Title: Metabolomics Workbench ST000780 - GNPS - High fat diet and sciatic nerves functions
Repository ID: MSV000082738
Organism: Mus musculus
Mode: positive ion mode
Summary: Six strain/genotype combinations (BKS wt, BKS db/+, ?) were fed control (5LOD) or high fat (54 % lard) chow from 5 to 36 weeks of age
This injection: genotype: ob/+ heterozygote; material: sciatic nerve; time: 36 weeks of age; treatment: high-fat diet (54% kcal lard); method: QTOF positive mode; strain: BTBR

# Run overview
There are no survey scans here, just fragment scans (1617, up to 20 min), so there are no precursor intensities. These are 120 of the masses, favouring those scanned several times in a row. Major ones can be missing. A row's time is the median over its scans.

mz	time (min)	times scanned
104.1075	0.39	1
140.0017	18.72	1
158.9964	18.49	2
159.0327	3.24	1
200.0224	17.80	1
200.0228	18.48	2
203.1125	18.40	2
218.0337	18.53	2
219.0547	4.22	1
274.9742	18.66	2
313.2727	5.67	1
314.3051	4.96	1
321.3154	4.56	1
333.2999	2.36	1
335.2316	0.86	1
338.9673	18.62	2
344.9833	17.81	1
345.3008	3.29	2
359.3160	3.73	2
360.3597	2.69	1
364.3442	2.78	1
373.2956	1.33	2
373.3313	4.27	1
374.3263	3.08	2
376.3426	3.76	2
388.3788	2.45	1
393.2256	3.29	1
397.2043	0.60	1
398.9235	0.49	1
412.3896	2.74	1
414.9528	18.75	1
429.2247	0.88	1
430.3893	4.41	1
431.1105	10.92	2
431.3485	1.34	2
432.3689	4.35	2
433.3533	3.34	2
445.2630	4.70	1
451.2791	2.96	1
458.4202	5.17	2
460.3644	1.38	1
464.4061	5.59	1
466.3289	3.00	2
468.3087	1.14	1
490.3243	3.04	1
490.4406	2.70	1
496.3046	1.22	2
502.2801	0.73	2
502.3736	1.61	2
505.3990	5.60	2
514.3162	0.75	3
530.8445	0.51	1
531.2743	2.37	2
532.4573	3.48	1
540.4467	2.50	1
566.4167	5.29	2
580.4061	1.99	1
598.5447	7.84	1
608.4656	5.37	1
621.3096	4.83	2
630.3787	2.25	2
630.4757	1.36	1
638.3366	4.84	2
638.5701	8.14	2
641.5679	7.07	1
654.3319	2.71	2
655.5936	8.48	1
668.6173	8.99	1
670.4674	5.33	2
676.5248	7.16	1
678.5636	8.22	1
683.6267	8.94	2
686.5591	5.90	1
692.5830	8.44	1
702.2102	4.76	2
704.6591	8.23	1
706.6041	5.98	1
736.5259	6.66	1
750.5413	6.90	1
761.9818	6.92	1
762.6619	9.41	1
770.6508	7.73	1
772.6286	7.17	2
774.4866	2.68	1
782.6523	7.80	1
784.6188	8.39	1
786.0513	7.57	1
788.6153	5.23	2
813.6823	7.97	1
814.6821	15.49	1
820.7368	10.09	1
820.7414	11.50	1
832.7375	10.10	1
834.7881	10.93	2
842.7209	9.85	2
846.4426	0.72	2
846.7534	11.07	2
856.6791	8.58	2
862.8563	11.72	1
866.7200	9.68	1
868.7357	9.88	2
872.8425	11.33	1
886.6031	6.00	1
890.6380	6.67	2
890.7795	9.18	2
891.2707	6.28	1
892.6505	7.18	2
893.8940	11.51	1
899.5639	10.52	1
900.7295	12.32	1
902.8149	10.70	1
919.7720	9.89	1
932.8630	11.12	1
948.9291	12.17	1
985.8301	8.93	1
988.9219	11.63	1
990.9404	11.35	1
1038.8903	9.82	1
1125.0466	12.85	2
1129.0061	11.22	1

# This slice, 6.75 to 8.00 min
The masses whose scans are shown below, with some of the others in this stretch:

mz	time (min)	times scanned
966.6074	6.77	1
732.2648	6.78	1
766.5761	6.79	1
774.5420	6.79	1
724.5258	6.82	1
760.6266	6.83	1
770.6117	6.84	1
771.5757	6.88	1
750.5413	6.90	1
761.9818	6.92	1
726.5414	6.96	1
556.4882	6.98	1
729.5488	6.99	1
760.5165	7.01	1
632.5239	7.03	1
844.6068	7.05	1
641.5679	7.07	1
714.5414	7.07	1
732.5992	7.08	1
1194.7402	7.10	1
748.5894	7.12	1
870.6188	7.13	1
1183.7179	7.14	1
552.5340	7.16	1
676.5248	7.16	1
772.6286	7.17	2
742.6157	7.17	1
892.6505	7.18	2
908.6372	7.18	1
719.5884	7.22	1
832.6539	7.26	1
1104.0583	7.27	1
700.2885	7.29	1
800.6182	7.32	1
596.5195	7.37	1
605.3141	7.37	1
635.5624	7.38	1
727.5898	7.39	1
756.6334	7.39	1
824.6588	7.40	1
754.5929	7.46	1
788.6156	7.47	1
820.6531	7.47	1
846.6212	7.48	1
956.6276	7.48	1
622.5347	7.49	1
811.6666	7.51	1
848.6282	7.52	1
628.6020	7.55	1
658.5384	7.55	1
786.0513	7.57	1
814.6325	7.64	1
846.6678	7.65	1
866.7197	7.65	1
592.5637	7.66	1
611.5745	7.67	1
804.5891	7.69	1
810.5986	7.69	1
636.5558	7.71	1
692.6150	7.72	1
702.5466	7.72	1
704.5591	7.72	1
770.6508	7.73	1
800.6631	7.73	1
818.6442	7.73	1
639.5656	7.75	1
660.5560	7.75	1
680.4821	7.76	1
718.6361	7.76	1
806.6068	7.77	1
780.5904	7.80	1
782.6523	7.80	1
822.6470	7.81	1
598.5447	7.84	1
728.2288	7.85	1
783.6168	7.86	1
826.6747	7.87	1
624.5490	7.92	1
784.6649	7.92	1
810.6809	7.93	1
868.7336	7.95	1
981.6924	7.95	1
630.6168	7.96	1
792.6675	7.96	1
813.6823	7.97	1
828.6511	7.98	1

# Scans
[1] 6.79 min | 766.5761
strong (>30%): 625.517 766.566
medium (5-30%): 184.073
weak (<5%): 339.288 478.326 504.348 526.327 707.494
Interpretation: ether phosphatidylcholine; PC O-36:5; C44H80NO7P; [M+H]+.
Assigned peaks: m/z 184.073 C5H15NO4P+

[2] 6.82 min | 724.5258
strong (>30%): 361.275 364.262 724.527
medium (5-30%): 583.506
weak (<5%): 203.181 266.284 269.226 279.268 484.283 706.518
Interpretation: Tentatively the lipid PE O-36:5 (C41H74NO7P, [M+H]+).
Assigned peaks: m/z 724.527 C41H75NO7P+ (precursor); m/z 706.518 C41H73NO6P+ (loss of H2O); m/z 583.506 C39H67O3+; m/z 484.283 C25H43NO6P+; m/z 361.275 C23H37O3+; m/z 279.268 C19H35O+; m/z 266.284 C18H36N+; m/z 203.181 C15H23+

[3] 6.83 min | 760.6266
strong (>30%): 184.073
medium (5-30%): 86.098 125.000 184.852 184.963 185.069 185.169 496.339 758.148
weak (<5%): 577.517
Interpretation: Ion C42H87N3O6P+, likely [M+NH4]+ of C42H83N2O6P; structure open.
Assigned peaks: m/z 185.069 C4H14N2O4P+; m/z 125.000 C2H6O4P+

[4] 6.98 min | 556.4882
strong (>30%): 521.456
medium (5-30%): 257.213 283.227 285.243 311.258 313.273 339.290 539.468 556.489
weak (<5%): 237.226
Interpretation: Ion C33H66NO5+, likely [M+NH4]+ of C33H62O5; structure open. Class: Glycerolipids.
Assigned peaks: m/z 556.489 C33H66NO5+ (precursor); m/z 539.468 C33H63O5+ (loss of NH3); m/z 521.456 C33H61O4+ (loss of H2O + NH3); m/z 339.290 C21H39O3+; m/z 313.273 C19H37O3+; m/z 311.258 C19H35O3+; m/z 285.243 C17H33O3+; m/z 283.227 C17H31O3+; m/z 257.213 C15H29O3+

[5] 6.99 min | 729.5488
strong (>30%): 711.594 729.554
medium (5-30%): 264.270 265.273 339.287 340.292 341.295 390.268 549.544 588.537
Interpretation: Best ion formula, uncertain: C40H78N2O7P+. Another ion of the same compound would help confirm this.
Assigned peaks: m/z 729.554 C40H78N2O7P+ (precursor); m/z 588.537 C38H70NO3+; m/z 264.270 C18H34N+

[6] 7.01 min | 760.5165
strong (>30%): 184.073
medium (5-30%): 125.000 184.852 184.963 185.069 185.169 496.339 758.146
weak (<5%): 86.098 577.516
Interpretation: Tentatively the lipid PS 34:2 (C40H74NO10P, [M+H]+). A better scan would help confirm this.
Assigned peaks: m/z 496.339 C24H51NO7P+; m/z 184.073 C5H15NO4P+; m/z 125.000 C2H6O4P+

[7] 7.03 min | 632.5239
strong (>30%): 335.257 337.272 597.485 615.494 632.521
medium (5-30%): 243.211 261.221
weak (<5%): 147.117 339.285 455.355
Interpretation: Ion C37H71NNaO5+; neutral C37H71NO5, RDBE 3; structure open.
Assigned peaks: m/z 632.521 C37H71NNaO5+ (precursor); m/z 615.494 C37H68NaO5+ (loss of NH3); m/z 243.211 C18H27+

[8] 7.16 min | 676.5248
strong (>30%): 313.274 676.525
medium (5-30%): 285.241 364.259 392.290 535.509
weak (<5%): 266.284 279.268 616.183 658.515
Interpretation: Level 3: C37H74NO7P | [M+H]+ | PE O-32:1 or isomer.
Assigned peaks: m/z 676.525 C37H75NO7P+ (precursor); m/z 392.290 C20H43NO4P+; m/z 364.259 C18H39NO4P+; m/z 313.274 C19H37O3+; m/z 285.241 C17H33O3+; m/z 266.284 C18H36N+

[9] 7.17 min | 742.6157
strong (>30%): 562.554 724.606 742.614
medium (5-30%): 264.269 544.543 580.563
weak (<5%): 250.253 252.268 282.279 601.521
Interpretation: Level 3: related to HexCer 35:1;O2, with +C2H4 (+28.0313 Da). So [M+H]+ of C43H83NO8. The scaffold is a hypothesis.
Assigned peaks: m/z 742.614 C43H84NO8+ (precursor); m/z 724.606 C43H82NO7+ (loss of H2O); m/z 562.554 C37H72NO2+; m/z 544.543 C37H70NO+; m/z 282.279 C18H36NO+; m/z 264.269 C18H34N+; m/z 252.268 C17H34N+

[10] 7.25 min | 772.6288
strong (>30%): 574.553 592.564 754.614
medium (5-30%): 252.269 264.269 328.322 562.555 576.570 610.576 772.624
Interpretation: Ion formula C44H86NO9+; adduct and structure open.
Assigned peaks: m/z 772.624 C44H86NO9+ (precursor); m/z 610.576 C38H76NO4+; m/z 592.564 C38H74NO3+; m/z 576.570 C38H74NO2+; m/z 574.553 C38H72NO2+; m/z 562.555 C37H72NO2+; m/z 328.322 C20H42NO2+; m/z 264.269 C18H34N+; m/z 252.269 C17H34N+

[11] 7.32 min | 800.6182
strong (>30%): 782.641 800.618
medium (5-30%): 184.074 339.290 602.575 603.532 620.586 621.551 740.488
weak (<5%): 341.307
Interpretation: Precursor ion composition C45H86NO10+; no structure assigned.
Assigned peaks: m/z 800.618 C45H86NO10+ (precursor); m/z 620.586 C44H76O+•; m/z 603.532 C39H71O4+; m/z 602.575 C36H76NO5+; m/z 341.307 C21H41O3+; m/z 339.290 C21H39O3+

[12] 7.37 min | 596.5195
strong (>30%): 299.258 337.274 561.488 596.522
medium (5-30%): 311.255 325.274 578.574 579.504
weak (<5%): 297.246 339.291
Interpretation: Best ion formula, uncertain: C36H70NO5+.
Assigned peaks: m/z 596.522 C36H70NO5+ (precursor); m/z 579.504 C36H67O5+ (loss of NH3); m/z 561.488 C36H65O4+ (loss of H2O + NH3); m/z 339.291 C21H39O3+; m/z 337.274 C21H37O3+; m/z 325.274 C20H37O3+; m/z 299.258 C18H35O3+

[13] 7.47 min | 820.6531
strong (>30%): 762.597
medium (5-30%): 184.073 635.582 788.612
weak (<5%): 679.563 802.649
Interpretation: Best ion formula, uncertain: C49H91NO6P+. Another ion of the same compound would help confirm this.
Assigned peaks: m/z 762.597 C46H83O6P+•; m/z 635.582 C44H75O2+; m/z 184.073 C5H15NO4P+

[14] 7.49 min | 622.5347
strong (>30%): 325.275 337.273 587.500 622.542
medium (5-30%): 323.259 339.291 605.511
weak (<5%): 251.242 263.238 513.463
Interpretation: Ion formula C38H72NO5+; adduct and structure open. Class: Glycerolipids.
Assigned peaks: m/z 622.542 C38H72NO5+ (precursor); m/z 605.511 C38H69O5+ (loss of NH3); m/z 339.291 C21H39O3+; m/z 337.273 C21H37O3+; m/z 325.275 C20H37O3+; m/z 323.259 C20H35O3+

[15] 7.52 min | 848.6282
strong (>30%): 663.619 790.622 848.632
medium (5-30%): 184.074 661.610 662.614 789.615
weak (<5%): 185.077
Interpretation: Best ion formula, uncertain: C46H89NO10P+. What was isolated is the M+2 isotope of that ion.

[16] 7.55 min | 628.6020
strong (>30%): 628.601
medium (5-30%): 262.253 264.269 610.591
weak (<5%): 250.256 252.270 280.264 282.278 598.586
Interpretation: Ion formula C42H78NO2+; adduct and structure open.
Assigned peaks: m/z 628.601 C42H78NO2+ (precursor); m/z 610.591 C42H76NO+ (loss of H2O); m/z 282.278 C18H36NO+; m/z 280.264 C18H34NO+; m/z 264.269 C18H34N+; m/z 262.253 C18H32N+; m/z 252.270 C17H34N+

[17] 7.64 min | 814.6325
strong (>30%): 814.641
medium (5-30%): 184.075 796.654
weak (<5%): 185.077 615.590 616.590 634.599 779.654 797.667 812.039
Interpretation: PC 38:2, C46H88NO8P, [M+H]+; phosphatidylcholine by its class-specific fragments.
Assigned peaks: m/z 814.641 C46H89NO8P+ (precursor); m/z 616.590 C37H78NO5+

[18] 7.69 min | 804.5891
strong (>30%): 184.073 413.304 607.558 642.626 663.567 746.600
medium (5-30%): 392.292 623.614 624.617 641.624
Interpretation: Best ion formula, uncertain: C47H83NO7P+. Class: Glycerophospholipids.
Assigned peaks: m/z 641.624 C44H81O2+; m/z 623.614 C44H79O+; m/z 392.292 C20H43NO4P+; m/z 184.073 C5H15NO4P+

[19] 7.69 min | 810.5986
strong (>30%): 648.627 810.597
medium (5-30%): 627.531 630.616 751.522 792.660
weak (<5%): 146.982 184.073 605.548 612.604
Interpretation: Tentatively the lipid PC 36:1 (C44H86NO8P, [M+Na]+). Another ion of the same compound would help confirm this.
Assigned peaks: m/z 810.597 C44H86NNaO8P+ (precursor); m/z 751.522 C41H77NaO8P+ (loss of C3H9N); m/z 612.604 C40H79NNaO+; m/z 146.982 C2H5NaO4P+

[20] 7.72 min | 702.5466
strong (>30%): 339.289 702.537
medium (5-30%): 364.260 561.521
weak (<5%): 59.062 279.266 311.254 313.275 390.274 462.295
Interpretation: C39H76NO7P, [M+H]+: PE O-34:2 or an isomer (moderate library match).
Assigned peaks: m/z 702.537 C39H77NO7P+ (precursor); m/z 364.260 C18H39NO4P+; m/z 339.289 C21H39O3+; m/z 313.275 C19H37O3+

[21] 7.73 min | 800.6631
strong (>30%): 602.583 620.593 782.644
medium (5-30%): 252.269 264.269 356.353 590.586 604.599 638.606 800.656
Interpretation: Ion formula C46H90NO9+; adduct and structure open.
Assigned peaks: m/z 800.656 C46H90NO9+ (precursor); m/z 638.606 C40H80NO4+; m/z 620.593 C44H76O+•; m/z 604.599 C44H76+•; m/z 602.583 C44H74+•; m/z 590.586 C39H76NO2+; m/z 356.353 C22H46NO2+; m/z 264.269 C18H34N+; m/z 252.269 C17H34N+

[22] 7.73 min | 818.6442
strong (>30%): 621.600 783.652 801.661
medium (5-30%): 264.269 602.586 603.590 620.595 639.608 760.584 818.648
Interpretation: Ion formula C47H89NNaO8+; adduct and structure open. Another ion of the same compound would help confirm this.

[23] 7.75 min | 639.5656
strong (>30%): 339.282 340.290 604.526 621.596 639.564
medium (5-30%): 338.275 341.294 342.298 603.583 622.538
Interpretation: Best ion formula, uncertain: C38H75N2O5+. Another ion of the same compound would help confirm this.

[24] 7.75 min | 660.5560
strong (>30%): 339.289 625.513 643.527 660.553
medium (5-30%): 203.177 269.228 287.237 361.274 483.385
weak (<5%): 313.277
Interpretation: Ion formula C41H74NO5+; adduct and structure open.
Assigned peaks: m/z 660.553 C41H74NO5+ (precursor); m/z 643.527 C41H71O5+ (loss of NH3); m/z 361.274 C23H37O3+; m/z 339.289 C21H39O3+; m/z 287.237 C20H31O+; m/z 269.228 C20H29+

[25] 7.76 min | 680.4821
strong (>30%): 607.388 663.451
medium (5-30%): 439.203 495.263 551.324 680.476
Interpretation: Likely Tris(2,4-di-tert-butylphenyl)phosphate, CC(C)(C)c1ccc(OP(=O)(Oc2ccc(C(C)(C)C)cc2C(C)(C)C)Oc2ccc(C(C)(C)C)cc2C(C)(C)C)c(C(C)(C)C)c1 (C42H63O4P, [M+NH4]+). Class: Organic phosphoric acids and derivatives.
Assigned peaks: m/z 680.476 C42H67NO4P+ (precursor); m/z 663.451 C42H64O4P+ (loss of NH3); m/z 607.388 C38H56O4P+ (loss of C4H11N); m/z 439.203 C26H32O4P+
Chance of each structure for C42H63O4P [M+NH4]+: Tris(2,4-di-tert-butylphenyl)phosphate, CC(C)(C)c1ccc(OP(=O)(Oc2ccc(C(C)(C)C)cc2C(C)(C)C)Oc2ccc(C(C)(C)C)cc2C(C)(C)C)c(C(C)(C)C)c1 73%; none of these 27%

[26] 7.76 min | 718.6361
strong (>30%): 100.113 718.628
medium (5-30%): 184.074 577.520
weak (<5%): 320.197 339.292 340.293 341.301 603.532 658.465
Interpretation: By mass alone: 100.113 C6H14N+.

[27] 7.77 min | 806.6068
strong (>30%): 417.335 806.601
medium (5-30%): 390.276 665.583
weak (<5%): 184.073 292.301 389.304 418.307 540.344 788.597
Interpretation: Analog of PE O-40:5; mass difference +26.0157, +C2H2. That gives C47H84NO7P ([M+H]+). The scaffold is a hypothesis.
Assigned peaks: m/z 806.601 C47H85NO7P+ (precursor); m/z 540.344 C29H51NO6P+; m/z 418.307 C22H45NO4P+; m/z 417.335 C27H45O3+; m/z 390.276 C20H41NO4P+; m/z 389.304 C25H41O3+; m/z 292.301 C20H38N+; m/z 184.073 C5H15NO4P+

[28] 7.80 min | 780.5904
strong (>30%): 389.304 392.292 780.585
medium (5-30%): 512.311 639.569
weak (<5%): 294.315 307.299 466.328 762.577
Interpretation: Tentatively the lipid PE O-40:5 (C45H82NO7P, [M+H]+).
Assigned peaks: m/z 780.585 C45H83NO7P+ (precursor); m/z 639.569 C43H75O3+; m/z 512.311 C27H47NO6P+; m/z 392.292 C20H43NO4P+; m/z 389.304 C25H41O3+; m/z 307.299 C21H39O+

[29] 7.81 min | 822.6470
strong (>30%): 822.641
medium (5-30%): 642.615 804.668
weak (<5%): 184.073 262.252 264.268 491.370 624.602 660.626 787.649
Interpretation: Best ion formula, uncertain: C46H89NNaO9+. Another ion of the same compound would help confirm this.

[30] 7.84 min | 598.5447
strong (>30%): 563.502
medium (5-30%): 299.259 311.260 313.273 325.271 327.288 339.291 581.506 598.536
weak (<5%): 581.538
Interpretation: Ion C36H72NO5+, likely [M+NH4]+ of C36H68O5; structure open. Class: Glycerolipids.
Assigned peaks: m/z 598.536 C36H72NO5+ (precursor); m/z 563.502 C36H67O4+ (loss of H2O + NH3); m/z 339.291 C21H39O3+; m/z 313.273 C19H37O3+; m/z 311.260 C19H35O3+; m/z 299.259 C18H35O3+

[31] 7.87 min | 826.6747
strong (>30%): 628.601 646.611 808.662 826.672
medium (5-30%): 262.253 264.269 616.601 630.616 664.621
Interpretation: Ion formula C48H92NO9+; adduct and structure open.
Assigned peaks: m/z 826.672 C48H92NO9+ (precursor); m/z 664.621 C42H82NO4+; m/z 646.611 C42H80NO3+; m/z 630.616 C42H80NO2+; m/z 616.601 C41H78NO2+; m/z 264.269 C18H34N+; m/z 262.253 C18H32N+

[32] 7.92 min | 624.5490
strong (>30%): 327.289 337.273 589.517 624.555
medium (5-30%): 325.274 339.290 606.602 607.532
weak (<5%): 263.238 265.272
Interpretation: Best ion formula, uncertain: C38H74NO5+.
Assigned peaks: m/z 624.555 C38H74NO5+ (precursor); m/z 607.532 C38H71O5+ (loss of NH3); m/z 589.517 C38H69O4+ (loss of H2O + NH3); m/z 339.290 C21H39O3+; m/z 337.273 C21H37O3+; m/z 327.289 C20H39O3+; m/z 325.274 C20H37O3+

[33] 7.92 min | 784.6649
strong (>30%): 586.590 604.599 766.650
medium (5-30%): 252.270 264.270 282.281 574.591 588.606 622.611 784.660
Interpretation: Ion formula C46H90NO8+; adduct and structure open.
Assigned peaks: m/z 784.660 C46H90NO8+ (precursor); m/z 622.611 C40H80NO3+; m/z 604.599 C44H76+•; m/z 588.606 C40H78NO+; m/z 586.590 C40H76NO+; m/z 574.591 C39H76NO+; m/z 282.281 C18H36NO+; m/z 264.270 C18H34N+; m/z 252.270 C17H34N+

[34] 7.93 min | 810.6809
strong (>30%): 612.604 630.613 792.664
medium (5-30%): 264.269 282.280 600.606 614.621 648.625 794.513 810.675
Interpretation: Ion formula C48H92NO8+; adduct and structure open.
Assigned peaks: m/z 810.675 C48H92NO8+ (precursor); m/z 648.625 C46H80O+•; m/z 630.613 C46H78+•; m/z 614.621 C42H80NO+; m/z 600.606 C41H78NO+; m/z 282.280 C18H36NO+; m/z 264.269 C18H34N+

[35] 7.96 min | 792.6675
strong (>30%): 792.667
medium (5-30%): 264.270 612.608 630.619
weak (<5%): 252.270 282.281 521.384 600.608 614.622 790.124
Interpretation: Tentatively the lipid HexCer 42:2;O2 (C48H91NO8, [M+H-H2O]+).
Assigned peaks: m/z 792.667 C48H90NO7+ (precursor); m/z 630.619 C42H80NO2+; m/z 614.622 C42H80NO+; m/z 612.608 C42H78NO+; m/z 600.608 C41H78NO+; m/z 521.384 C31H53O6+; m/z 282.281 C18H36NO+; m/z 264.270 C18H34N+; m/z 252.270 C17H34N+

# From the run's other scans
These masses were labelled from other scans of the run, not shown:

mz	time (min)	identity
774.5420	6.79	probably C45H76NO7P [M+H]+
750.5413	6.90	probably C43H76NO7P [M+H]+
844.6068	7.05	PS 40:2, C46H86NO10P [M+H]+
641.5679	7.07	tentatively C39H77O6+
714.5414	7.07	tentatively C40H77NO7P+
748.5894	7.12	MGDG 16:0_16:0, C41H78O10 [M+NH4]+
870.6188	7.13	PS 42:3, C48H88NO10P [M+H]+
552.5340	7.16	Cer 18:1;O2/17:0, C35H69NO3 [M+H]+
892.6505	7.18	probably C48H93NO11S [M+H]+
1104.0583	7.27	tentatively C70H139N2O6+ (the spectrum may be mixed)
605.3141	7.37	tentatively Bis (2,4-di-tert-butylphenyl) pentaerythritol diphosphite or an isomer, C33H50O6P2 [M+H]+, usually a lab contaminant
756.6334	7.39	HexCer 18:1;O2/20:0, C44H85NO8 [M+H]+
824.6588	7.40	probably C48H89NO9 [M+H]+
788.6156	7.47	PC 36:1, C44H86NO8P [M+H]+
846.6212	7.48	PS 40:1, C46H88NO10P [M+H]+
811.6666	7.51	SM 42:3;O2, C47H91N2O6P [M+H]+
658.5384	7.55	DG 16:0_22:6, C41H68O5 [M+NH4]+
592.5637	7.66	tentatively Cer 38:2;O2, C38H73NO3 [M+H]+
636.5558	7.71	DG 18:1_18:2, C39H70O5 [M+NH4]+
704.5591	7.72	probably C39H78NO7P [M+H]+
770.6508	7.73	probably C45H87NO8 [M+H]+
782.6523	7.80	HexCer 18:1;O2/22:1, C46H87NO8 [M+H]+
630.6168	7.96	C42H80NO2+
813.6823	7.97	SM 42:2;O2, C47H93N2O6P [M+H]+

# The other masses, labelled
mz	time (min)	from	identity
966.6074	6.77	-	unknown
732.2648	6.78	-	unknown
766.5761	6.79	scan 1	PC O-36:5, C44H80NO7P [M+H]+
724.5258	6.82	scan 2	tentatively PE O-36:5, C41H74NO7P [M+H]+
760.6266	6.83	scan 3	probably C42H83N2O6P [M+NH4]+
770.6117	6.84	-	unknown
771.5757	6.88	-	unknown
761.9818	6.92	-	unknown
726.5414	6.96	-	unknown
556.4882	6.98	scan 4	probably C33H62O5 [M+NH4]+
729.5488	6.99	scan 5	tentatively C40H78N2O7P+
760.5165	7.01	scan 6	tentatively PS 34:2, C40H74NO10P [M+H]+
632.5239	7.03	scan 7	C37H71NNaO5+
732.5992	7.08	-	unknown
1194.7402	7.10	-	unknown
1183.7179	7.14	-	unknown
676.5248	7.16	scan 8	tentatively PE O-32:1 or an isomer, C37H74NO7P [M+H]+
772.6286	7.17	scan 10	C44H86NO9+
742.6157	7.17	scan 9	probably C43H83NO8 [M+H]+
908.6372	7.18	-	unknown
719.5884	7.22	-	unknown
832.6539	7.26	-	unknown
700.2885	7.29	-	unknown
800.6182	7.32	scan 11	C45H86NO10+
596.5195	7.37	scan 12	tentatively C36H70NO5+
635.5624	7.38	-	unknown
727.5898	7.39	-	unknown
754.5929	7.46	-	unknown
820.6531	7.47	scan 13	tentatively C49H91NO6P+
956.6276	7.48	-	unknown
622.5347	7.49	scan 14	C38H72NO5+
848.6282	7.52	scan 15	perhaps an isotope peak of C46H89NO10P+
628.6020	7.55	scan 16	C42H78NO2+
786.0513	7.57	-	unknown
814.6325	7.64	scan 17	PC 38:2, C46H88NO8P [M+H]+
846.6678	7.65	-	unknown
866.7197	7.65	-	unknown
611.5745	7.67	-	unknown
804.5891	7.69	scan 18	tentatively C47H83NO7P+
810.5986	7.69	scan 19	tentatively PC 36:1, C44H86NO8P [M+Na]+
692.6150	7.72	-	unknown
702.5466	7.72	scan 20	tentatively PE O-34:2 or an isomer, C39H76NO7P [M+H]+
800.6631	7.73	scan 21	C46H90NO9+
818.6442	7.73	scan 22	probably C47H89NNaO8+
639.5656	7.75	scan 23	tentatively C38H75N2O5+
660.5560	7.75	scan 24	C41H74NO5+
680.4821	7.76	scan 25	likely Tris(2,4-di-tert-butylphenyl)phosphate, C42H63O4P [M+NH4]+, usually a lab contaminant
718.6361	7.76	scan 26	unknown
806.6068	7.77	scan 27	probably C47H84NO7P [M+H]+
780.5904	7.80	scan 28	tentatively PE O-40:5, C45H82NO7P [M+H]+
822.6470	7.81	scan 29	tentatively C46H89NNaO9+
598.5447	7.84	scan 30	probably C36H68O5 [M+NH4]+
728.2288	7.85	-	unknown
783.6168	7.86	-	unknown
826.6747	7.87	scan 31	C48H92NO9+
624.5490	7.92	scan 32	tentatively C38H74NO5+
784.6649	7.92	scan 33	C46H90NO8+
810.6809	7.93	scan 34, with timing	probably [M+H]+ of the molecule that gives 792.6675 (tentatively HexCer 42:2;O2)
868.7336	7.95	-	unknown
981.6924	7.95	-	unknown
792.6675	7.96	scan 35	tentatively HexCer 42:2;O2, C48H91NO8 [M+H-H2O]+
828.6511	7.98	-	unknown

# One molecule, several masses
- At 7.96 min, 2 masses probably come from one molecule, tentatively HexCer 42:2;O2 (C48H91NO8): 792.6675 [M+H-H2O]+ and 810.6809 [M+H]+.